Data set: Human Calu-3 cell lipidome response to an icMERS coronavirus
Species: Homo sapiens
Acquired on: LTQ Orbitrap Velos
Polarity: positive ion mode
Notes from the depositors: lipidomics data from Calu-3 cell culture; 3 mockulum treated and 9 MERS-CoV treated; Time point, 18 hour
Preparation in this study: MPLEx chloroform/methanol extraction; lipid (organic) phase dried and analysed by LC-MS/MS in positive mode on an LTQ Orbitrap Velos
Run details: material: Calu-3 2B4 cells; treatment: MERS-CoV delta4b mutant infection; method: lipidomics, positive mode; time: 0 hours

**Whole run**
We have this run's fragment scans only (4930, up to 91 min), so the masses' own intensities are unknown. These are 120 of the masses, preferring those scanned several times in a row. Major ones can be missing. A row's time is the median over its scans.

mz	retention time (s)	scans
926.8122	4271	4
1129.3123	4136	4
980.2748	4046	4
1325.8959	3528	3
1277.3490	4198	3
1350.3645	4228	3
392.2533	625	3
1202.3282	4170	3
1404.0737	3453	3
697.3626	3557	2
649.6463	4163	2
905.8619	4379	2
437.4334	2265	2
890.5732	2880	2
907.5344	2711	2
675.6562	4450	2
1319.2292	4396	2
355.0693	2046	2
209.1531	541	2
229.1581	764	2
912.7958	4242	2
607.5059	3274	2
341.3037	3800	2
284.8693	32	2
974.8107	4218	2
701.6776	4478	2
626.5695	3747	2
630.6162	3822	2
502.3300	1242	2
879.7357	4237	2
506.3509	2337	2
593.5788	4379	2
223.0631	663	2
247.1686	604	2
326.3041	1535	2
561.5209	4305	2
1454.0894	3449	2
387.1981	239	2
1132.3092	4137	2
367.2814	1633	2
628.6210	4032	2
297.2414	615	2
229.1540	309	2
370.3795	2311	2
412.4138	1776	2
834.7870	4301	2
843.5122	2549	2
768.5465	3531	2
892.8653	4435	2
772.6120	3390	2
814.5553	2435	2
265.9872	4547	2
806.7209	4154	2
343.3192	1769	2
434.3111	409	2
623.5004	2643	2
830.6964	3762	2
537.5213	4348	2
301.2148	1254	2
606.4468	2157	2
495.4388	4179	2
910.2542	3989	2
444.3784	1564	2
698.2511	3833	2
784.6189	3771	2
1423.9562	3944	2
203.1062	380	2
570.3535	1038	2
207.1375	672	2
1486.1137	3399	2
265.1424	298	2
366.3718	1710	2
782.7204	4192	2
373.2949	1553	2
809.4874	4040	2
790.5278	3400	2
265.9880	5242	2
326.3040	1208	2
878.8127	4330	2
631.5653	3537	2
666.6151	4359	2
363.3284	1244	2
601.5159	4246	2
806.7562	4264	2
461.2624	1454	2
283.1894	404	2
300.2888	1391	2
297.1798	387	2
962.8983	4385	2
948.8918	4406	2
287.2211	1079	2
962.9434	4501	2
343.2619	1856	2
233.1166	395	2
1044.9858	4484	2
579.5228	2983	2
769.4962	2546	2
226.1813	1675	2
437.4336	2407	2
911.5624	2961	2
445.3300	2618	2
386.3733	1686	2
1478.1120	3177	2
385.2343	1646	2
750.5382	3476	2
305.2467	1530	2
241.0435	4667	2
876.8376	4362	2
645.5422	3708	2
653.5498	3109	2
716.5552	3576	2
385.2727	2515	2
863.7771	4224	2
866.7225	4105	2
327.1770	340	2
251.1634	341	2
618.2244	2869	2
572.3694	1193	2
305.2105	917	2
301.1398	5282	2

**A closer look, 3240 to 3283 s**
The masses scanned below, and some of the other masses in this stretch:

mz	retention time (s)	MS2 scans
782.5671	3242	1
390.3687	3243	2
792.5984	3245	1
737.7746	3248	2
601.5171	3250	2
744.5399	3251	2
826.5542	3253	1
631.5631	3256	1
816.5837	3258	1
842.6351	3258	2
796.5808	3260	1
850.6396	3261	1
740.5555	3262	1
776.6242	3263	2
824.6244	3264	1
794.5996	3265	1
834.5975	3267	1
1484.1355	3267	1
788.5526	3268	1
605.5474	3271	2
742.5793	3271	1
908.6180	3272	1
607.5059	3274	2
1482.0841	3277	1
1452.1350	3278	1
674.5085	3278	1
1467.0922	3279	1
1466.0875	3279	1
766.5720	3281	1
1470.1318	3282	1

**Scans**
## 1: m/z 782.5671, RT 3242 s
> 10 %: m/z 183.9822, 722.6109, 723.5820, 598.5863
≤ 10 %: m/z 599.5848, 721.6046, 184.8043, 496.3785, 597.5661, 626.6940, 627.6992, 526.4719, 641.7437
Ion formula probably C44H81NO8P+. Some main peaks are unassigned, so the spectrum may be mixed.

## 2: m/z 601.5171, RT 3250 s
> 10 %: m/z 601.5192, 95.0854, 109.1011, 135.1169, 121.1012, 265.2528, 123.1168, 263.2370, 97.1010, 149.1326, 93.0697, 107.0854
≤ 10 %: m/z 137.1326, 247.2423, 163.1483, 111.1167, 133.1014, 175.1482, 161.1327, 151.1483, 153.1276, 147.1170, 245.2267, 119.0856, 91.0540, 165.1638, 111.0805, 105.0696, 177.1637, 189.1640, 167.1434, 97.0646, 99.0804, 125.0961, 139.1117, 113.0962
C39H69O4+; most likely C39H70O5 as [M+H-H2O]+. No structure assigned. Confidence 0.84.
Peaks: m/z 91.0540 C7H7+; m/z 93.0697 C7H9+; m/z 95.0854 C7H11+; m/z 97.0646 C6H9O+; m/z 97.1010 C7H13+; m/z 99.0804 C6H11O+; m/z 105.0696 C8H9+; m/z 107.0854 C8H11+; m/z 109.1011 C8H13+; m/z 111.0805 C7H11O+; m/z 111.1167 C8H15+; m/z 119.0856 C9H11+; m/z 121.1012 C9H13+; m/z 123.1168 C9H15+; m/z 133.1014 C10H13+; m/z 135.1169 C10H15+; m/z 137.1326 C10H17+; m/z 147.1170 C11H15+; m/z 149.1326 C11H17+; m/z 151.1483 C11H19+; m/z 153.1276 C10H17O+; m/z 161.1327 C12H17+; m/z 163.1483 C12H19+; m/z 165.1638 C12H21+; m/z 167.1434 C11H19O+; m/z 175.1482 C13H19+; m/z 177.1637 C13H21+; m/z 189.1640 C14H21+; m/z 245.2267 C18H29+; m/z 247.2423 C18H31+; m/z 263.2370 C18H31O+; m/z 265.2528 C18H33O+; m/z 601.5192 C39H69O4+ precursor

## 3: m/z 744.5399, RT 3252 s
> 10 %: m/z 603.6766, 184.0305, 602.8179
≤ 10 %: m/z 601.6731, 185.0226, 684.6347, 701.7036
Ion formula probably C41H77NO8P+. What was isolated is the M+2 isotope of that ion.

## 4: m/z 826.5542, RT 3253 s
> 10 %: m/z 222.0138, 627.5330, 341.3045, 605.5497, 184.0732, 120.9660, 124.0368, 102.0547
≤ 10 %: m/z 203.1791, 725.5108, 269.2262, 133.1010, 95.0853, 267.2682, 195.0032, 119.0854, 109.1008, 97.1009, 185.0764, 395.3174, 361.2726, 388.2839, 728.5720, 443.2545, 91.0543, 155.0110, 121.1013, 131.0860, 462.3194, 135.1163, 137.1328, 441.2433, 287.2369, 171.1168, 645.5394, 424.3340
Fragments with one fitting formula: 133.1010 C10H13+, 102.0547 C4H8NO2+. No formula scored well. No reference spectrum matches.

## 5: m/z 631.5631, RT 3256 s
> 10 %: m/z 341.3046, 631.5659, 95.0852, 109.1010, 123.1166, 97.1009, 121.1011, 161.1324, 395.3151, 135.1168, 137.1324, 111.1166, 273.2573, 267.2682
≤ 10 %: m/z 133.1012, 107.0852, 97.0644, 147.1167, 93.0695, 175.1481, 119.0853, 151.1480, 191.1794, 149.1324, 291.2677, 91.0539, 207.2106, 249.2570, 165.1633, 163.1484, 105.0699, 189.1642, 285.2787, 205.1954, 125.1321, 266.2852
C41H75O4+; most likely C41H76O5 as [M+H-H2O]+. No structure assigned. Confidence 0.91.
Peaks: m/z 93.0695 C7H9+; m/z 95.0852 C7H11+; m/z 97.0644 C6H9O+; m/z 97.1009 C7H13+; m/z 107.0852 C8H11+; m/z 109.1010 C8H13+; m/z 111.1166 C8H15+; m/z 119.0853 C9H11+; m/z 121.1011 C9H13+; m/z 123.1166 C9H15+; m/z 133.1012 C10H13+; m/z 135.1168 C10H15+; m/z 137.1324 C10H17+; m/z 147.1167 C11H15+; m/z 149.1324 C11H17+; m/z 151.1480 C11H19+; m/z 161.1324 C12H17+; m/z 175.1481 C13H19+; m/z 191.1794 C14H23+; m/z 267.2682 C18H35O+; m/z 273.2573 C20H33+; m/z 341.3046 C21H41O3+; m/z 395.3151 C24H43O4+; m/z 631.5659 C41H75O4+ precursor

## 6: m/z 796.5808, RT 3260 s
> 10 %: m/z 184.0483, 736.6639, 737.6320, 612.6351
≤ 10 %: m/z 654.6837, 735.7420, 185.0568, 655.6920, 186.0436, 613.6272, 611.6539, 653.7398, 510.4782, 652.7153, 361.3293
Ion formula probably C45H83NO8P+. This scan alone may not settle the call. Some main peaks are unassigned, so the spectrum may be mixed.

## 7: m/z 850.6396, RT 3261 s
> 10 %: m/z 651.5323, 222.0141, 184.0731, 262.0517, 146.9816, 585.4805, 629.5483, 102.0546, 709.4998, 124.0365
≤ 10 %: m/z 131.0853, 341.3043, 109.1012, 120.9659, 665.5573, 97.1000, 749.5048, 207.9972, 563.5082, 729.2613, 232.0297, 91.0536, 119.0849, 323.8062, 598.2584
Fragments with one fitting formula: 131.0853 C10H11+, 119.0849 C9H11+, 109.1012 C8H13+, 102.0546 C4H8NO2+, 91.0536 C7H7+. No formula scored well. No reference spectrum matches.

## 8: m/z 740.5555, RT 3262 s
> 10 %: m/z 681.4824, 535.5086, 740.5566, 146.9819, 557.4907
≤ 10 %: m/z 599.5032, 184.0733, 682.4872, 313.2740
A weak lead: PC O-32:1, C40H80NO7P, [M+Na]+. Confidence 0.55.
Peaks: m/z 146.9819 C2H5NaO4P+; m/z 535.5086 C35H67O3+; m/z 681.4824 C37H71NaO7P+; m/z 740.5566 C40H80NNaO7P+ precursor

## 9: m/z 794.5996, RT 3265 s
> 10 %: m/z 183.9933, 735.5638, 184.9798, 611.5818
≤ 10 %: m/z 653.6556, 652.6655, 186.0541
Ion formula probably C46H85NO7P+. This scan alone may not settle the call.

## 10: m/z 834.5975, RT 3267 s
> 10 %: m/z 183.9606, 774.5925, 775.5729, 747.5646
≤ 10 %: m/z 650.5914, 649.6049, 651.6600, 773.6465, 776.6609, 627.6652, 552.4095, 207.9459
Ion formula probably C48H85NO8P+. Some main peaks are unassigned, so the spectrum may be mixed.

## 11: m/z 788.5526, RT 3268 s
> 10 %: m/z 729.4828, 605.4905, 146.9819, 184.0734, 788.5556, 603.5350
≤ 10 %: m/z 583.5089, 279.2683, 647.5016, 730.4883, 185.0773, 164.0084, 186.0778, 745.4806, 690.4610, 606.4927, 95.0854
Likely the lipid PC O-36:5 (C44H80NO7P, [M+Na]+). Confidence 0.89.
Peaks: m/z 146.9819 C2H5NaO4P+; m/z 279.2683 C19H35O+; m/z 583.5089 C39H67O3+; m/z 603.5350 C39H71O4+; m/z 729.4828 C41H71NaO7P+; m/z 788.5556 C44H80NNaO7P+ precursor

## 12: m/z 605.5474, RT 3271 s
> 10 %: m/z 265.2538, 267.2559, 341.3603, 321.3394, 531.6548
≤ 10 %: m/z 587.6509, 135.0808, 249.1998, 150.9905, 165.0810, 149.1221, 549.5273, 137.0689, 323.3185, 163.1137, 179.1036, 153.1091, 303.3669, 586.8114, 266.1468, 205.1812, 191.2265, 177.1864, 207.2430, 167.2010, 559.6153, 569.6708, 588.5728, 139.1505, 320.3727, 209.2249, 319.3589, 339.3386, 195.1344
Ion formula probably C39H73O4+.

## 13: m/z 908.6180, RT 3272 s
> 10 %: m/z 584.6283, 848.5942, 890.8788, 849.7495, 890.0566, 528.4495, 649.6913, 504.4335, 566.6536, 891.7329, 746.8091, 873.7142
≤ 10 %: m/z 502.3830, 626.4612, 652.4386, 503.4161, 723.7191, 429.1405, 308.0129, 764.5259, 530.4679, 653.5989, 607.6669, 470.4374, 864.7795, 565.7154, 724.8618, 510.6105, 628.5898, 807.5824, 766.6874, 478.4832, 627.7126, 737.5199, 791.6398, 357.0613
Ion formula probably C47H91NO13P+. This scan alone may not settle the call.

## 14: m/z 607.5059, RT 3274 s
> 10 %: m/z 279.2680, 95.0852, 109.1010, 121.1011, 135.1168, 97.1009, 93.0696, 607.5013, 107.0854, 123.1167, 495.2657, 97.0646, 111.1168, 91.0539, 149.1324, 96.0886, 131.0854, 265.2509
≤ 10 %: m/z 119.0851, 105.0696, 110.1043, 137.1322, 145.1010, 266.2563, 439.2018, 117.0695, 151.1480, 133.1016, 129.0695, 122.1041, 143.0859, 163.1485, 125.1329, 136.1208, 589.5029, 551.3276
Ion formula probably C41H67O3+.
Peaks: m/z 91.0539 C7H7+; m/z 93.0696 C7H9+; m/z 95.0852 C7H11+; m/z 97.0646 C6H9O+; m/z 97.1009 C7H13+; m/z 105.0696 C8H9+; m/z 107.0854 C8H11+; m/z 109.1010 C8H13+; m/z 111.1168 C8H15+; m/z 117.0695 C9H9+; m/z 119.0851 C9H11+; m/z 121.1011 C9H13+; m/z 123.1167 C9H15+; m/z 125.1329 C9H17+; m/z 129.0695 C10H9+; m/z 131.0854 C10H11+; m/z 133.1016 C10H13+; m/z 135.1168 C10H15+; m/z 137.1322 C10H17+; m/z 143.0859 C11H11+; m/z 145.1010 C11H13+; m/z 149.1324 C11H17+; m/z 151.1480 C11H19+; m/z 163.1485 C12H19+; m/z 279.2680 C19H35O+; m/z 607.5013 C41H67O3+ precursor

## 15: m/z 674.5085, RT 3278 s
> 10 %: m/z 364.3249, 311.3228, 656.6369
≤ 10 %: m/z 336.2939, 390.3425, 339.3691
Likely the lipid PE 32:0 (C37H74NO8P, [M+H-H2O]+). Confidence 0.74.

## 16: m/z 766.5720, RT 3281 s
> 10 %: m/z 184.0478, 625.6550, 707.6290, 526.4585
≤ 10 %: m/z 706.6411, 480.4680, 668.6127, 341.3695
Ion formula probably C44H81NO7P+.

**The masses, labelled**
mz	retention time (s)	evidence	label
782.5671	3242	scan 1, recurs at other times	tentatively C44H81NO8P+ (the spectrum may be mixed) (perhaps background, or a peak's tail)
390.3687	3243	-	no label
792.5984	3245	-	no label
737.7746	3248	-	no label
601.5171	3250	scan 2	probably C39H70O5 [M+H-H2O]+
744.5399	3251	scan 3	perhaps an isotope peak of C41H77NO8P+
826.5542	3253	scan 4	no label
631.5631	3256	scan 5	probably C41H76O5 [M+H-H2O]+
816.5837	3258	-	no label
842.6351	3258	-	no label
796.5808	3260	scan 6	tentatively C45H83NO8P+ (the spectrum may be mixed)
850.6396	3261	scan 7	no label
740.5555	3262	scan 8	tentatively PC O-32:1, C40H80NO7P [M+Na]+
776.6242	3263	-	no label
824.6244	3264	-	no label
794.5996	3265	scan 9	tentatively C46H85NO7P+
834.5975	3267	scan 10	tentatively C48H85NO8P+ (the spectrum may be mixed)
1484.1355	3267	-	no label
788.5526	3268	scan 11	likely PC O-36:5, C44H80NO7P [M+Na]+
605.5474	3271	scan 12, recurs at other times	tentatively C39H73O4+ (perhaps background, or a peak's tail)
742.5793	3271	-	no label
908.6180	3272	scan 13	tentatively C47H91NO13P+
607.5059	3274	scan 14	tentatively C41H67O3+
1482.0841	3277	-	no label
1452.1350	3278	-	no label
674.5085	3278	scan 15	likely PE 32:0, C37H74NO8P [M+H-H2O]+
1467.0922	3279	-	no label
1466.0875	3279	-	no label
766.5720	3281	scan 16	tentatively C44H81NO7P+
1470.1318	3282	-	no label